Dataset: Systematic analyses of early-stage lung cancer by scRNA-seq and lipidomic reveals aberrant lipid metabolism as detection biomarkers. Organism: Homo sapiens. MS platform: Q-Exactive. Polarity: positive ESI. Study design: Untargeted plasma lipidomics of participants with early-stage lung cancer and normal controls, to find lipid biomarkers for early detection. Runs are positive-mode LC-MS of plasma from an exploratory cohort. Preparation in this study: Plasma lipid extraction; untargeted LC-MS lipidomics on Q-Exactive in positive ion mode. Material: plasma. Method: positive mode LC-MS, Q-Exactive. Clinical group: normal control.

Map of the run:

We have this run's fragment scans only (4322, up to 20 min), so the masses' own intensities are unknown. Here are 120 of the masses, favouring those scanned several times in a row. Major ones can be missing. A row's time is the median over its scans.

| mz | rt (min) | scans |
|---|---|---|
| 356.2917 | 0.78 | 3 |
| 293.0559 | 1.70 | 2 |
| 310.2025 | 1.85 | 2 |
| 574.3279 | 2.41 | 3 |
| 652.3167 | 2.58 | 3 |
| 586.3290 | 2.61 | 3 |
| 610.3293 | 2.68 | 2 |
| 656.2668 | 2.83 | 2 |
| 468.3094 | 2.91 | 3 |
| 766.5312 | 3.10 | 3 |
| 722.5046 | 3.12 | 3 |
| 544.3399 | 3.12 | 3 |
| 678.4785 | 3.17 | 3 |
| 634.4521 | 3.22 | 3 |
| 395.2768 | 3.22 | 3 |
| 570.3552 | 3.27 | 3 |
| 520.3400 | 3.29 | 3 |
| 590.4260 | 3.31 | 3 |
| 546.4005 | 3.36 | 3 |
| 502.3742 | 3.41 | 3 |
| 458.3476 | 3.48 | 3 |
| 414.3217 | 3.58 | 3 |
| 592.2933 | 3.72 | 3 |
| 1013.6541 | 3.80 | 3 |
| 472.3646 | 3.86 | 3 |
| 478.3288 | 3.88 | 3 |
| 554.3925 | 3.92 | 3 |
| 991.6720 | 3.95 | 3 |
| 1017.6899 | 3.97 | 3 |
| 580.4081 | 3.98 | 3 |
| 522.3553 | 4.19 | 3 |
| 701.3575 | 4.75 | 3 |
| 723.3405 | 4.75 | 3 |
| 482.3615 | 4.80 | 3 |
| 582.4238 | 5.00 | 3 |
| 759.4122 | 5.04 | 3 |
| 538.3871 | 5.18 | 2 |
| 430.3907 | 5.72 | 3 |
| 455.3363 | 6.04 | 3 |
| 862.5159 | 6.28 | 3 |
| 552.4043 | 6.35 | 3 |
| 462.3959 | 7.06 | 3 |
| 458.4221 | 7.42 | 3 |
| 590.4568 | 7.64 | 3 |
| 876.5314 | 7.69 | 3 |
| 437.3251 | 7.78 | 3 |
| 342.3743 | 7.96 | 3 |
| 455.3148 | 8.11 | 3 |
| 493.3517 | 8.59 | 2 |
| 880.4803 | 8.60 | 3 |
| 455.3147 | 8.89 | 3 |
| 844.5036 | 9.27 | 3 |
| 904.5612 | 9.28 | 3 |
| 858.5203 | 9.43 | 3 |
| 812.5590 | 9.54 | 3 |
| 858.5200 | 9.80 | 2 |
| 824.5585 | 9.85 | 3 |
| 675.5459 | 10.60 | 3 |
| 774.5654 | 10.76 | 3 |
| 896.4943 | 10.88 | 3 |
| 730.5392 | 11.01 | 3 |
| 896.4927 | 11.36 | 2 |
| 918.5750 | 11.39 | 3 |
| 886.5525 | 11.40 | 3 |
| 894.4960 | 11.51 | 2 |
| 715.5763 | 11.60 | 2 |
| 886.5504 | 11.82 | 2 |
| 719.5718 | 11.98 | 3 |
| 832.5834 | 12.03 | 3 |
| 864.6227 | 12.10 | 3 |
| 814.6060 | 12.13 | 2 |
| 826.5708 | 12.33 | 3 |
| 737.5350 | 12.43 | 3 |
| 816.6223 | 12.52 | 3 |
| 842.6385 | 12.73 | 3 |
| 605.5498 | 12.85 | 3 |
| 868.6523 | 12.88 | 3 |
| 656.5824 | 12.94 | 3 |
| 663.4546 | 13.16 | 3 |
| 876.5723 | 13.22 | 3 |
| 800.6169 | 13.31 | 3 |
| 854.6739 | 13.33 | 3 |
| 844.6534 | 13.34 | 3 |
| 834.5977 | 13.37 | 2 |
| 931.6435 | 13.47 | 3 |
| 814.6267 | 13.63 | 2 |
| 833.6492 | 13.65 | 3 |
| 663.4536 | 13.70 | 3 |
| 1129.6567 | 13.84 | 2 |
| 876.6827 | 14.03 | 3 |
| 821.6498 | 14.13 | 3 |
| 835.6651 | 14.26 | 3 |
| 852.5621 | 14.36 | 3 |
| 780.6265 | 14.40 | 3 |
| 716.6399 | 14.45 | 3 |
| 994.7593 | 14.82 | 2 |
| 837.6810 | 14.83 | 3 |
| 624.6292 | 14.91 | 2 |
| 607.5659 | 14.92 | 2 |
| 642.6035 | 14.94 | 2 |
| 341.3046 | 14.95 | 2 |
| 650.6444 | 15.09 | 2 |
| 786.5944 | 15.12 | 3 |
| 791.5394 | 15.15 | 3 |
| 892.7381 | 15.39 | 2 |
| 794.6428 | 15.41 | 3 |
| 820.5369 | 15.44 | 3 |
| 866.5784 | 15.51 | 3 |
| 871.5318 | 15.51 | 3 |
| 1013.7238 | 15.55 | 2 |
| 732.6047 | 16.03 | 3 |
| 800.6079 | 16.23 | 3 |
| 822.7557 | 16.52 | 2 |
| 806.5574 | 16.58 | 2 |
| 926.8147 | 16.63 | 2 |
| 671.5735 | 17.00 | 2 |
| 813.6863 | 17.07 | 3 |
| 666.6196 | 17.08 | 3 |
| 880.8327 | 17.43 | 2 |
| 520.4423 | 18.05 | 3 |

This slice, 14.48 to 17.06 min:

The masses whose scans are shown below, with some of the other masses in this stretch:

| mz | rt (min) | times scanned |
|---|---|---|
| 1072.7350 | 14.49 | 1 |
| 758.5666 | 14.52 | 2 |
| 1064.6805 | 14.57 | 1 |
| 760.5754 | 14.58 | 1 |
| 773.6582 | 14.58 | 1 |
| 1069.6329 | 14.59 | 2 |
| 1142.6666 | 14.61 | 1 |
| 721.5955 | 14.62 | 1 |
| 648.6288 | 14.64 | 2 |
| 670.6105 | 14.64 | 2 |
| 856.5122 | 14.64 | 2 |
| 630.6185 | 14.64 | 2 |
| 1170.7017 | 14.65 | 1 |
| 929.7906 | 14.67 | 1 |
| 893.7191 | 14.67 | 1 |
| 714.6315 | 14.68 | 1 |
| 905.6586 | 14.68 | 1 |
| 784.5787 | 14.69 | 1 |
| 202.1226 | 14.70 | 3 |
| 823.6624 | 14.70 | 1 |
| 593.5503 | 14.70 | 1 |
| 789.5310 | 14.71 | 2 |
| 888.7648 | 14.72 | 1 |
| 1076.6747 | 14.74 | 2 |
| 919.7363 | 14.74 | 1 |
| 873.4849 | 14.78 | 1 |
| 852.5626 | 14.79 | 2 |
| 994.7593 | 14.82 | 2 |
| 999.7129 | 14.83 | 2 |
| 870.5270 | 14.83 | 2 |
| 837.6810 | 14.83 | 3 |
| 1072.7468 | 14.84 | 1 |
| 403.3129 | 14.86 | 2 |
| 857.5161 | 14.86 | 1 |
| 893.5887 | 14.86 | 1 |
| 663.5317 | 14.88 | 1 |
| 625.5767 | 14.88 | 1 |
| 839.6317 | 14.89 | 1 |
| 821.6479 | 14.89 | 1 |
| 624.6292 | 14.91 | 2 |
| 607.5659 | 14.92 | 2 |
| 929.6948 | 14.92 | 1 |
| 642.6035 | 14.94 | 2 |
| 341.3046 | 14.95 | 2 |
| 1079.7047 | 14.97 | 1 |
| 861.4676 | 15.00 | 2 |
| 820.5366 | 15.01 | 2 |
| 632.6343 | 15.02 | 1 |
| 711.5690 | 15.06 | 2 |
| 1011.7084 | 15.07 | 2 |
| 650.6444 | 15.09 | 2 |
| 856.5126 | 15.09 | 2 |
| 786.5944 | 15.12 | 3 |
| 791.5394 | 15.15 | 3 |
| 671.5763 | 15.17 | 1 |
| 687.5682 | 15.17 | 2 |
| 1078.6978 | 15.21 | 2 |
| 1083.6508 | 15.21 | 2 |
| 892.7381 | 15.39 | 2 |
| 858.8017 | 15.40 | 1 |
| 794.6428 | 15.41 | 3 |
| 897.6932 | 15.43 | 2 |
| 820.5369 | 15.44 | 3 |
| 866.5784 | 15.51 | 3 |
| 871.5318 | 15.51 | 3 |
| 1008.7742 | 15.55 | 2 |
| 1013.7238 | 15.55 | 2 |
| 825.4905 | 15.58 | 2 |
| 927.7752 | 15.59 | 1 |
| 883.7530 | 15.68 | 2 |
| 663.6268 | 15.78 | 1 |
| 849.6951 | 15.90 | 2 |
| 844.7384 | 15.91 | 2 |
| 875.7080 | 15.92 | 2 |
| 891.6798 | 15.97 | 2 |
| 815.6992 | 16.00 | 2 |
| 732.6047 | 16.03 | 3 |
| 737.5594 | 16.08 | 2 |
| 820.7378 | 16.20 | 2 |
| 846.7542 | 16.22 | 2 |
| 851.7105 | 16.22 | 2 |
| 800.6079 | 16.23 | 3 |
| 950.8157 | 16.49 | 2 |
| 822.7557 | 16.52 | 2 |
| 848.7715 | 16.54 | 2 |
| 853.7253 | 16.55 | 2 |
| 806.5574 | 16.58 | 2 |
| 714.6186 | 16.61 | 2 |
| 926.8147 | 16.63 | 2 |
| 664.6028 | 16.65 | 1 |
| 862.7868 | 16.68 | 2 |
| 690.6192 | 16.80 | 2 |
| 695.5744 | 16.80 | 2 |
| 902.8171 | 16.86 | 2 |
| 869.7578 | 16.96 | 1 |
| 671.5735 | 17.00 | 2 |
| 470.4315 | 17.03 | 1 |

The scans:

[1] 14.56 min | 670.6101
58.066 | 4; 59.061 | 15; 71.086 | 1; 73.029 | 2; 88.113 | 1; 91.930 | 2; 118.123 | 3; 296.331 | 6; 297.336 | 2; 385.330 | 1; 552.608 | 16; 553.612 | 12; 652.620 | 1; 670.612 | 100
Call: Ion formula C42H81NNaO3+; adduct and structure open. Another ion of the same compound would help confirm this.

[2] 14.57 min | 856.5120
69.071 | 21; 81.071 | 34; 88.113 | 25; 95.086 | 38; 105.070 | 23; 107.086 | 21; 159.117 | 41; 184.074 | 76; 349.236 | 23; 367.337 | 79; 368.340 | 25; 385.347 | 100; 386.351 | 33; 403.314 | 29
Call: Fragments with one fitting formula: 107.086 C8H11+, 105.070 C8H9+, 95.086 C7H11+, 88.113 C5H14N+, 81.071 C6H9+, 69.071 C5H9+.

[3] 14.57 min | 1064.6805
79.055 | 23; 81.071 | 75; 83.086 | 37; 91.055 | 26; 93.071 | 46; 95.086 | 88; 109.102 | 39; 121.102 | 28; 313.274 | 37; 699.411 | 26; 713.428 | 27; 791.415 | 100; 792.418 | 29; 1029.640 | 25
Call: Fragments with one fitting formula: 121.102 C9H13+, 109.102 C8H13+, 95.086 C7H11+, 93.071 C7H9+, 91.055 C7H7+, 83.086 C6H11+, 81.071 C6H9+, 79.055 C6H7+.

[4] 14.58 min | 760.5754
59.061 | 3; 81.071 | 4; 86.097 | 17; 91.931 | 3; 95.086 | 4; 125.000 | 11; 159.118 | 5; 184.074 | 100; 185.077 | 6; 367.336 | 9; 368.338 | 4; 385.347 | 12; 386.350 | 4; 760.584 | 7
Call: Tentative composition C42H81NO8P+. What was isolated is the M+2 isotope of that ion. (p = 0.52)

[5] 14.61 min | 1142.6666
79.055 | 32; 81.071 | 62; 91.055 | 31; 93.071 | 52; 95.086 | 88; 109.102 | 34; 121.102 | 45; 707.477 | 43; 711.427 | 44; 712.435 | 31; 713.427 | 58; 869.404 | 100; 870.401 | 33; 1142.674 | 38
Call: Fragments with one fitting formula: 121.102 C9H13+, 109.102 C8H13+, 95.086 C7H11+, 93.071 C7H9+, 91.055 C7H7+, 81.071 C6H9+, 79.055 C6H7+.

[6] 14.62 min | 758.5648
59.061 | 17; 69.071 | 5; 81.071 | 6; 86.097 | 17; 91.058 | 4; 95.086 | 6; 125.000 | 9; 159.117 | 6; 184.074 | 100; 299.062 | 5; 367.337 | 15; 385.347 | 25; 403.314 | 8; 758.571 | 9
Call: Tentatively the lipid PC 34:2 (C42H80NO8P, [M+H]+). This scan alone may not settle the call. (p = 0.65).
Assigned peaks:
- 69.071 C5H9+
- 81.071 C6H9+
- 86.097 C5H12N+
- 95.086 C7H11+
- 125.000 C2H6O4P+
- 159.117 C12H15+
- 184.074 C5H15NO4P+
- 367.337 C27H43+
- 385.347 C27H45O+
- 758.571 C42H81NO8P+ (precursor)

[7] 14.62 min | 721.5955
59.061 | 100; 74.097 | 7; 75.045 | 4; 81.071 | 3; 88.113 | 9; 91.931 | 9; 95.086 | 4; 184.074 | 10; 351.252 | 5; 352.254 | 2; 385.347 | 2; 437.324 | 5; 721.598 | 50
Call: Fragments with one fitting formula: 88.113 C5H14N+, 74.097 C4H12N+, 59.061 C2H7N2+. Ranked ion formulas (unconfirmed): C39H81N2O9+, score 0.13.

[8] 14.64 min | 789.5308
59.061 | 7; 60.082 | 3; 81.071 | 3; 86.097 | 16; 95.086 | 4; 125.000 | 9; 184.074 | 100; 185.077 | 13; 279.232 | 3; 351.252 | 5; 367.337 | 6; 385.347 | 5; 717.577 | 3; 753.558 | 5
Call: Fragments with one fitting formula: 86.097 C5H12N+, 59.061 C2H7N2+.

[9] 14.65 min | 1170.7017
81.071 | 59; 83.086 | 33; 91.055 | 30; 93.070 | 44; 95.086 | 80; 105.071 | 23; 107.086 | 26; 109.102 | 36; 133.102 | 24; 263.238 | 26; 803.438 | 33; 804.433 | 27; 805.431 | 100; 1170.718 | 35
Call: Fragments with one fitting formula: 133.102 C10H13+, 109.102 C8H13+, 107.086 C8H11+, 105.071 C8H9+, 95.086 C7H11+, 93.070 C7H9+, 91.055 C7H7+, 83.086 C6H11+, 81.071 C6H9+.

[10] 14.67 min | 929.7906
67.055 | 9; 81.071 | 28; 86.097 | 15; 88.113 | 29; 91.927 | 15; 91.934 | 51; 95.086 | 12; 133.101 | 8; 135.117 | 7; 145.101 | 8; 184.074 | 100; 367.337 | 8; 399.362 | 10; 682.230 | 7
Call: Fragments with one fitting formula: 95.086 C7H11+, 88.113 C5H14N+, 86.097 C5H12N+, 81.071 C6H9+, 67.055 C5H7+.

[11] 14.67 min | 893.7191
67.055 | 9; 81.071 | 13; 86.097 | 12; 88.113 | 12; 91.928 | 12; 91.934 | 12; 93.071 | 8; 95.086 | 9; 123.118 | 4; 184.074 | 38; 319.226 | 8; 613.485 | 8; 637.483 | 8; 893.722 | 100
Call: Fragments with one fitting formula: 123.118 C9H15+, 95.086 C7H11+, 93.071 C7H9+, 88.113 C5H14N+, 86.097 C5H12N+, 81.071 C6H9+, 67.055 C5H7+.

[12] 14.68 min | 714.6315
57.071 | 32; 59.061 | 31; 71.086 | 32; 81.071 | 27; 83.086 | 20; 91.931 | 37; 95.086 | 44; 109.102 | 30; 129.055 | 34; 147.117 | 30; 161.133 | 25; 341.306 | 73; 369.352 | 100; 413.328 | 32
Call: Fragments with one fitting formula: 161.133 C12H17+, 109.102 C8H13+, 95.086 C7H11+, 83.086 C6H11+, 81.071 C6H9+, 71.086 C5H11+, 59.061 C2H7N2+, 57.071 C4H9+.

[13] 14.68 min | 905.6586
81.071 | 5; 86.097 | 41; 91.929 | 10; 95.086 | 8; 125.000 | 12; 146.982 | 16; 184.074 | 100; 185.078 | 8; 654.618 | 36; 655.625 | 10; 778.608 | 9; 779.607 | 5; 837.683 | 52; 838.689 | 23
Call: Fragments with one fitting formula: 95.086 C7H11+, 86.097 C5H12N+, 81.071 C6H9+.

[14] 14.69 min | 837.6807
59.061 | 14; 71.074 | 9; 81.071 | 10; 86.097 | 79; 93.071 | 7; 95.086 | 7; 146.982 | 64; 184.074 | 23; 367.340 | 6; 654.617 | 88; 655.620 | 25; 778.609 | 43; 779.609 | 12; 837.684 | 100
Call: Ion C47H95N2NaO6P+, likely [M+Na]+ of C47H95N2O6P; structure open. (p = 0.88). Class: Sphingolipids.
Assigned peaks:
- 59.061 C2H7N2+
- 81.071 C6H9+
- 86.097 C5H12N+
- 93.071 C7H9+
- 95.086 C7H11+
- 367.340 C27H43+
- 778.609 C44H86NNaO6P+ loss of C3H9N
- 837.684 C47H95N2NaO6P+ (precursor)

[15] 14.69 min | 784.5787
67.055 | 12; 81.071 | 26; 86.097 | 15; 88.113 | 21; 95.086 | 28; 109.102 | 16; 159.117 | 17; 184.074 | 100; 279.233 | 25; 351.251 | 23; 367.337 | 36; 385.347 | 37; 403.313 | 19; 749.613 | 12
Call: Fragments with one fitting formula: 109.102 C8H13+, 95.086 C7H11+, 88.113 C5H14N+, 86.097 C5H12N+, 81.071 C6H9+, 67.055 C5H7+.

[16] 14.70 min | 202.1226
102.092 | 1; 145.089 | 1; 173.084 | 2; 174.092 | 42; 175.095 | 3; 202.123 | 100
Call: [M+H]+ of C13H15NO; best candidate, uncertain: 6-ethoxy-2,4-dimethylquinoline, CCOc1ccc2nc(C)cc(C)c2c1. (p = 0.66).
Assigned peaks:
- 174.092 C11H12NO+ loss of C2H4
- 202.123 C13H16NO+ (precursor)
Ranked candidates for C13H15NO [M+H]+:
- 0.66 6-ethoxy-2,4-dimethylquinoline, CCOc1ccc2nc(C)cc(C)c2c1
- 0.34 none of these

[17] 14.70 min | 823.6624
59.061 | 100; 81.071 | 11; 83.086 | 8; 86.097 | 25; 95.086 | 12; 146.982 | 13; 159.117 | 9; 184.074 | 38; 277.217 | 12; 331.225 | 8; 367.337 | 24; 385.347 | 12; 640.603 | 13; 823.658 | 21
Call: Tentative composition C46H93N2NaO6P+. (p = 0.66).
Assigned peaks:
- 59.061 C2H7N2+
- 81.071 C6H9+
- 83.086 C6H11+
- 86.097 C5H12N+
- 95.086 C7H11+
- 159.117 C12H15+

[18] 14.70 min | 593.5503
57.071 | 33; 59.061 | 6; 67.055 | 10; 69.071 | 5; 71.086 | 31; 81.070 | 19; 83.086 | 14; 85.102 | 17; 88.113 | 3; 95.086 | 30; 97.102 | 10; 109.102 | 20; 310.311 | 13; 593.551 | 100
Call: Tentative composition C38H73O4+.
Assigned peaks:
- 57.071 C4H9+
- 67.055 C5H7+
- 69.071 C5H9+
- 71.086 C5H11+
- 81.070 C6H9+
- 83.086 C6H11+
- 85.102 C6H13+
- 95.086 C7H11+
- 97.102 C7H13+
- 109.102 C8H13+
- 593.551 C38H73O4+ (precursor)

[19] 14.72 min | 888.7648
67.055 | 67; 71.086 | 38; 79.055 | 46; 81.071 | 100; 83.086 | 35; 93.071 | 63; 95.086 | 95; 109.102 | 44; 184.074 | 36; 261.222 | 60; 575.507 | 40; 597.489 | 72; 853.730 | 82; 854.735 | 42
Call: Losses from the precursor: H2O + NH3 to 853.730. Fragments with one fitting formula: 109.102 C8H13+, 95.086 C7H11+, 93.071 C7H9+, 83.086 C6H11+, 81.071 C6H9+, 79.055 C6H7+, 71.086 C5H11+, 67.055 C5H7+.

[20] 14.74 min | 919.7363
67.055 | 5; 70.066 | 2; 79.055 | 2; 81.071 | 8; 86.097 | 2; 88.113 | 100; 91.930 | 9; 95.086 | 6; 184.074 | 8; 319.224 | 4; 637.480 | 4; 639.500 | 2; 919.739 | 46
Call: Tentative composition C57H100NaO7+. Much of the strong signal is not assigned to this ion.

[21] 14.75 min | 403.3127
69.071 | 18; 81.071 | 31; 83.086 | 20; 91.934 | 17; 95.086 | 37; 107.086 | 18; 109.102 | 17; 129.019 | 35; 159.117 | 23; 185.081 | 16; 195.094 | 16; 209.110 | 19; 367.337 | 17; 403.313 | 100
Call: Losses from the precursor: HCl to 367.337. Fragments with one fitting formula: 109.102 C8H13+, 107.086 C8H11+, 95.086 C7H11+, 83.086 C6H11+, 81.071 C6H9+, 69.071 C5H9+.

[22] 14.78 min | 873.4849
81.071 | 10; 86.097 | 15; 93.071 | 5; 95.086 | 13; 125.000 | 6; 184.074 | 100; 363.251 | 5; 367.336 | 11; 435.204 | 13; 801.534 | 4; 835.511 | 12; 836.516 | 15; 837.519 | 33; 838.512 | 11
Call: Fragments with one fitting formula: 95.086 C7H11+, 86.097 C5H12N+, 81.071 C6H9+.

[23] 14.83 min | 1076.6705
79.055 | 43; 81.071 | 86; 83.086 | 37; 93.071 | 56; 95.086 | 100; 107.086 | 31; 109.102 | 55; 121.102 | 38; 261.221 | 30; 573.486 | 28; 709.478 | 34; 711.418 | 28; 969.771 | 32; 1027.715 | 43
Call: Fragments with one fitting formula: 121.102 C9H13+, 109.102 C8H13+, 107.086 C8H11+, 95.086 C7H11+, 93.071 C7H9+, 83.086 C6H11+, 81.071 C6H9+, 79.055 C6H7+.

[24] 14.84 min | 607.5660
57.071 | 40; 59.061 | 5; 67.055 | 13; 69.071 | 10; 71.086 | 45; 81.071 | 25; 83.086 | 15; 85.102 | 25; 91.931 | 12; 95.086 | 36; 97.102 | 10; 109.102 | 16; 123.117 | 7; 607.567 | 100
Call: Ion C39H75O4+, likely [M+H-H2O]+ of C39H76O5; structure open. (p = 0.88). Class: Glycerolipids.
Assigned peaks:
- 57.071 C4H9+
- 67.055 C5H7+
- 69.071 C5H9+
- 71.086 C5H11+
- 81.071 C6H9+
- 83.086 C6H11+
- 85.102 C6H13+
- 95.086 C7H11+
- 97.102 C7H13+
- 109.102 C8H13+
- 123.117 C9H15+
- 607.567 C39H75O4+ (precursor)

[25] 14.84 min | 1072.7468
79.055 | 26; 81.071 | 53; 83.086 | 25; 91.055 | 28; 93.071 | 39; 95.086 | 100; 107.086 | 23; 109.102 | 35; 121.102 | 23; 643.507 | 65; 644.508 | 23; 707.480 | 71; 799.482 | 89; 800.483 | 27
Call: Fragments with one fitting formula: 121.102 C9H13+, 109.102 C8H13+, 107.086 C8H11+, 95.086 C7H11+, 93.071 C7H9+, 91.055 C7H7+, 83.086 C6H11+, 81.071 C6H9+, 79.055 C6H7+.

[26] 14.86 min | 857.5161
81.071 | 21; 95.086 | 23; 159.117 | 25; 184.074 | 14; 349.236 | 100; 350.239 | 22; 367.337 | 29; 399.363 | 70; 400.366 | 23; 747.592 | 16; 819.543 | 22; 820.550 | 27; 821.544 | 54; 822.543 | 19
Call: Losses from the precursor: HCl to 821.544. Fragments with one fitting formula: 95.086 C7H11+, 81.071 C6H9+.

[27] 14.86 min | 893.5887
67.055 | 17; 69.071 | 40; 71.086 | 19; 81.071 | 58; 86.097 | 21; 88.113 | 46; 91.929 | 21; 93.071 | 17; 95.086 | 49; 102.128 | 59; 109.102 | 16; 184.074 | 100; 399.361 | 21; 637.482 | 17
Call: Fragments with one fitting formula: 109.102 C8H13+, 102.128 C6H16N+, 95.086 C7H11+, 93.071 C7H9+, 88.113 C5H14N+, 86.097 C5H12N+, 81.071 C6H9+, 71.086 C5H11+, 69.071 C5H9+, 67.055 C5H7+.

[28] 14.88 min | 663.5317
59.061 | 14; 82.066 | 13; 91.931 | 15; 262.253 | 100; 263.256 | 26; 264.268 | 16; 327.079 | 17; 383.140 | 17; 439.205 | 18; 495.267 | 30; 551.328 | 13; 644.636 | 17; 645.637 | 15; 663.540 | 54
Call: Tentative composition C39H76KO5+. Another ion of the same compound would help confirm this. Much of the strong signal is not assigned to this ion.

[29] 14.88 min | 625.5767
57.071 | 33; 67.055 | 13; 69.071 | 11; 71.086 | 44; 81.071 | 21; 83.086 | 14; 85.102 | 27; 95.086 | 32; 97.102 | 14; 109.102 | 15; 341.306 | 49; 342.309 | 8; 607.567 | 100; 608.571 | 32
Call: Comes out with scan 24, and the two masses fit one molecule, C39H76O5, as [M+H-H2O]+ there and [M+H]+ here. Tentative: DG 18:0_18:0 (C39H76O5, [M+H]+).
Assigned peaks:
- 57.071 C4H9+
- 67.055 C5H7+
- 69.071 C5H9+
- 71.086 C5H11+
- 81.071 C6H9+
- 83.086 C6H11+
- 85.102 C6H13+
- 95.086 C7H11+
- 97.102 C7H13+
- 109.102 C8H13+
- 341.306 C21H41O3+
- 607.567 C39H75O4+ loss of H2O

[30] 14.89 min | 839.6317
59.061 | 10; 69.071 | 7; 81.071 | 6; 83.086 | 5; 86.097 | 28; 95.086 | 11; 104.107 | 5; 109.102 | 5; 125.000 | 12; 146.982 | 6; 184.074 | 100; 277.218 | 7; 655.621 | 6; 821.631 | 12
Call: Fragments with one fitting formula: 109.102 C8H13+, 104.107 C5H14NO+, 95.086 C7H11+, 86.097 C5H12N+, 81.071 C6H9+, 69.071 C5H9+, 59.061 C2H7N2+.

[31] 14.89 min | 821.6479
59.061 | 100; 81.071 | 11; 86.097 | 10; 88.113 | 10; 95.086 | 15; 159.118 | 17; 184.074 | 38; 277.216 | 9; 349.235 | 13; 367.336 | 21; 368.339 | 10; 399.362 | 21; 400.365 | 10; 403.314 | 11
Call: Fragments with one fitting formula: 159.118 C12H15+, 95.086 C7H11+, 88.113 C5H14N+, 86.097 C5H12N+, 81.071 C6H9+, 59.061 C2H7N2+.

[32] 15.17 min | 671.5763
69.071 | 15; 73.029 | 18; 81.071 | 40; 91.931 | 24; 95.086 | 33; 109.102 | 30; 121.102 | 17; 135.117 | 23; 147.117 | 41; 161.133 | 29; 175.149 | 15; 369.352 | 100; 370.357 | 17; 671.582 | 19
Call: Ion formula C42H80KO3+; adduct and structure open. Another ion of the same compound would help confirm this. (p = 0.92).
Assigned peaks:
- 69.071 C5H9+
- 73.029 C3H5O2+
- 81.071 C6H9+
- 95.086 C7H11+
- 109.102 C8H13+
- 121.102 C9H13+
- 135.117 C10H15+
- 147.117 C11H15+
- 161.133 C12H17+
- 175.149 C13H19+
- 369.352 C27H45+
- 671.582 C42H80KO3+ (precursor)

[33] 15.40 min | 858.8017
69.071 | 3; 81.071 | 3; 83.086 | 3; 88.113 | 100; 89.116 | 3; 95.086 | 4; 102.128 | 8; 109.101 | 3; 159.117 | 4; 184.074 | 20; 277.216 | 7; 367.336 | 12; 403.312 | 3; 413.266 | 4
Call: Fragments with one fitting formula: 102.128 C6H16N+, 88.113 C5H14N+.

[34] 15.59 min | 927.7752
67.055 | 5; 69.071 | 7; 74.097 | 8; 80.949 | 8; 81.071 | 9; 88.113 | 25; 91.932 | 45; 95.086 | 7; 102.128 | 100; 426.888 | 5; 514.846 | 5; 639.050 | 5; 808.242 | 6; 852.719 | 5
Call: Ion formula C57H103N2O7+; adduct and structure open. Another ion of the same compound would help confirm this. (p = 0.94).
Assigned peaks:
- 67.055 C5H7+
- 69.071 C5H9+
- 74.097 C4H12N+
- 81.071 C6H9+
- 88.113 C5H14N+
- 95.086 C7H11+
- 102.128 C6H16N+
- 852.719 C54H94NO6+ loss of C3H9NO

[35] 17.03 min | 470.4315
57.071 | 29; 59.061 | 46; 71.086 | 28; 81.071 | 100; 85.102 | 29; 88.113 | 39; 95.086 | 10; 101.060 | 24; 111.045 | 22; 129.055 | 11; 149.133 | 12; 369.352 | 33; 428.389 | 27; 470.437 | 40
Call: Losses from the precursor: C3H6 to 428.389. Fragments with one fitting formula: 95.086 C7H11+, 88.113 C5H14N+, 85.102 C6H13+, 81.071 C6H9+, 71.086 C5H11+, 59.061 C2H7N2+, 57.071 C4H9+. Ranked ion formulas (unconfirmed): C27H56N3O3+, score 0.31.

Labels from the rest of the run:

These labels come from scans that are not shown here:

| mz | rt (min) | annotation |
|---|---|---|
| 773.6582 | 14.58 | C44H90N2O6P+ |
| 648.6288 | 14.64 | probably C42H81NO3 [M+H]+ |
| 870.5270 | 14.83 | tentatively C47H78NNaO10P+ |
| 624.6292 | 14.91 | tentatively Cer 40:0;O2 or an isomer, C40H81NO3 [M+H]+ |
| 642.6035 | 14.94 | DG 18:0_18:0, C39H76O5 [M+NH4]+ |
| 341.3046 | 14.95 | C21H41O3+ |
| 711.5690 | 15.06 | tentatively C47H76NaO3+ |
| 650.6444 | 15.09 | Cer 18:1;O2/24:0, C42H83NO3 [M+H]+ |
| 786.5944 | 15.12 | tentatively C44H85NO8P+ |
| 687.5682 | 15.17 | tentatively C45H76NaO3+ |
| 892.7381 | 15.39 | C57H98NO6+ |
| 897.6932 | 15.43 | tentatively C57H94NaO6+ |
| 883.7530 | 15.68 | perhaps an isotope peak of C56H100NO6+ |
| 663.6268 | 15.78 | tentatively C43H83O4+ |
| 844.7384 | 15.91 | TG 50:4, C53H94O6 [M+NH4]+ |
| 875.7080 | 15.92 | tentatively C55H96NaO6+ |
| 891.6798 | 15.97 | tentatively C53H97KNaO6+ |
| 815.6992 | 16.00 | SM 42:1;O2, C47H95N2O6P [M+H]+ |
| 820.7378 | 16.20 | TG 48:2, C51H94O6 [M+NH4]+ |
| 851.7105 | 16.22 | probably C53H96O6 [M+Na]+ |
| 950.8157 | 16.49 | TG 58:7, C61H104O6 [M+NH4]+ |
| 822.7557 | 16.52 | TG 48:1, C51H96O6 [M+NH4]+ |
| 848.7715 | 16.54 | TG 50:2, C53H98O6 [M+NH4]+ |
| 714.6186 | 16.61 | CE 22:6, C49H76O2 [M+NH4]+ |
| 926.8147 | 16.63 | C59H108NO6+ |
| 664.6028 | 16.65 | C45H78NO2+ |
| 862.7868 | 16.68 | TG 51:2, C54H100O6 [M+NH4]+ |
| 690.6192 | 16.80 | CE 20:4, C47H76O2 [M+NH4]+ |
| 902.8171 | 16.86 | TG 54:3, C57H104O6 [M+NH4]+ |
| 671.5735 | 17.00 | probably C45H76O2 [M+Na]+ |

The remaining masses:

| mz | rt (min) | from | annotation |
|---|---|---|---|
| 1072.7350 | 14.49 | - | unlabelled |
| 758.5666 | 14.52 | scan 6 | tentatively PC 34:2, C42H80NO8P [M+H]+ |
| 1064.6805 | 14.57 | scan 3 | unlabelled |
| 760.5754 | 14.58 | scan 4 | perhaps an isotope peak of C42H81NO8P+ |
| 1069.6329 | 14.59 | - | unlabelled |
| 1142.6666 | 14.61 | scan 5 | unlabelled |
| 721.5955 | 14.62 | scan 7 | unlabelled |
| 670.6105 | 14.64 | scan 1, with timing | probably [M+Na]+ of the molecule that gives 648.6288 (C42H81NO3) |
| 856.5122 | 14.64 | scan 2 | unlabelled |
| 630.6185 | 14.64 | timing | probably [M+H-H2O]+ of the molecule that gives 648.6288 (C42H81NO3) |
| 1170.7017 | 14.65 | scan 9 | unlabelled |
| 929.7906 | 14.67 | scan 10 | unlabelled |
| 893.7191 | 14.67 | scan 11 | unlabelled |
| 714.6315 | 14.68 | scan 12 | unlabelled |
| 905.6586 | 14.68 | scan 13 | unlabelled |
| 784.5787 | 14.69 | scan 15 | unlabelled |
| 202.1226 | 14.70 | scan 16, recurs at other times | tentatively 6-ethoxy-2,4-dimethylquinoline, C13H15NO [M+H]+ (perhaps background, or a peak's tail) |
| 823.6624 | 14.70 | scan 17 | tentatively C46H93N2NaO6P+ |
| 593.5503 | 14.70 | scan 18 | tentatively C38H73O4+ |
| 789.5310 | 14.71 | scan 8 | unlabelled |
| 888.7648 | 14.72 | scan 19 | unlabelled |
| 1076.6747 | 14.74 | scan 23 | unlabelled |
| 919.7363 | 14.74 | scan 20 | tentatively C57H100NaO7+ (the spectrum may be mixed) |
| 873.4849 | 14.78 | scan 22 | unlabelled |
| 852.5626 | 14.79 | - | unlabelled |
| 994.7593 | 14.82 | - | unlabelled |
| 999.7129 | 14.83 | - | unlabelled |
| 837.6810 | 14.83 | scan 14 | probably C47H95N2O6P [M+Na]+ |
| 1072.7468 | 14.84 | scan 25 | unlabelled |
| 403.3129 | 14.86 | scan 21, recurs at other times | unlabelled (perhaps background, or a peak's tail) |
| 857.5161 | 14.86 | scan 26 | unlabelled |
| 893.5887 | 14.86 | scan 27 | unlabelled |
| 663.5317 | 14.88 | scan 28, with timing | probably [M+K]+ of the molecule that gives 642.6035 (DG 18:0_18:0) |
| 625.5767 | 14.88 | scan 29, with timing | probably [M+H]+ of the molecule that gives 642.6035 (DG 18:0_18:0) |
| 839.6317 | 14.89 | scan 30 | unlabelled |
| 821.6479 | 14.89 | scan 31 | unlabelled |
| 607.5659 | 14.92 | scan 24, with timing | probably [M+H-H2O]+ of the molecule that gives 642.6035 (DG 18:0_18:0) |
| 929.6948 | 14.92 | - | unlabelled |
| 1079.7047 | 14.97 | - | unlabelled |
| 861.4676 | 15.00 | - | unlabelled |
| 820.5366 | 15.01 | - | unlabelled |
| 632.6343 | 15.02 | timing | probably [M+H-H2O]+ of the molecule that gives 650.6444 (Cer 18:1;O2/24:0) |
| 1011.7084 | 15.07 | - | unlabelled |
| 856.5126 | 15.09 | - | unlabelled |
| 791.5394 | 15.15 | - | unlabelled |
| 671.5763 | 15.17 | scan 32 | probably C42H80KO3+ |
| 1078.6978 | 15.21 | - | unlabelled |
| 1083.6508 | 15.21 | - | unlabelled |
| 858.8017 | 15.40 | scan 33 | unlabelled |
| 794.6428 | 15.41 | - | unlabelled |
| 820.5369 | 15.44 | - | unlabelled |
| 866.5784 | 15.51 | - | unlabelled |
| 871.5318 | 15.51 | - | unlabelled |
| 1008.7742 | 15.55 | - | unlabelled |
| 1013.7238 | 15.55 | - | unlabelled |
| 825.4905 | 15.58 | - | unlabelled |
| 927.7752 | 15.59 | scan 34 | probably C57H103N2O7+ |
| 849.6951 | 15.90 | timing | probably [M+Na]+ of the molecule that gives 844.7384 (TG 50:4) |
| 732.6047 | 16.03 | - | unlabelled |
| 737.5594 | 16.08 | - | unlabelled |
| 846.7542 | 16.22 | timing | probably [M+NH4]+ of the molecule that gives 851.7105 (C53H96O6) |
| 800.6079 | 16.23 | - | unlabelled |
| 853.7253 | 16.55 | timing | probably [M+Na]+ of the molecule that gives 848.7715 (TG 50:2) |
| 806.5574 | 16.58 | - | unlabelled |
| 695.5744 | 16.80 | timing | probably [M+Na]+ of the molecule that gives 690.6192 (CE 20:4) |
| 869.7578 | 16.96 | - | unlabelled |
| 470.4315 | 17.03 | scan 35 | unlabelled |

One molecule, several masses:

- At 14.64 min, 3 masses probably come from one molecule, C42H81NO3: 648.6288 [M+H]+, 670.6105 [M+Na]+ and 630.6185 [M+H-H2O]+.
- At 14.94 min, 4 masses probably come from one molecule, DG 18:0_18:0 (C39H76O5): 642.6035 [M+NH4]+, 625.5767 [M+H]+, 663.5317 [M+K]+ and 607.5659 [M+H-H2O]+.
- At 15.09 min, 2 masses probably come from one molecule, Cer 18:1;O2/24:0 (C42H83NO3): 650.6444 [M+H]+ and 632.6343 [M+H-H2O]+.
- At 15.91 min, 2 masses probably come from one molecule, TG 50:4 (C53H94O6): 844.7384 [M+NH4]+ and 849.6951 [M+Na]+.
- At 16.22 min, 2 masses probably come from one molecule, C53H96O6: 851.7105 [M+Na]+ and 846.7542 [M+NH4]+.
- At 16.54 min, 2 masses probably come from one molecule, TG 50:2 (C53H98O6): 848.7715 [M+NH4]+ and 853.7253 [M+Na]+.
- At 16.80 min, 2 masses probably come from one molecule, CE 20:4 (C47H76O2): 690.6192 [M+NH4]+ and 695.5744 [M+Na]+.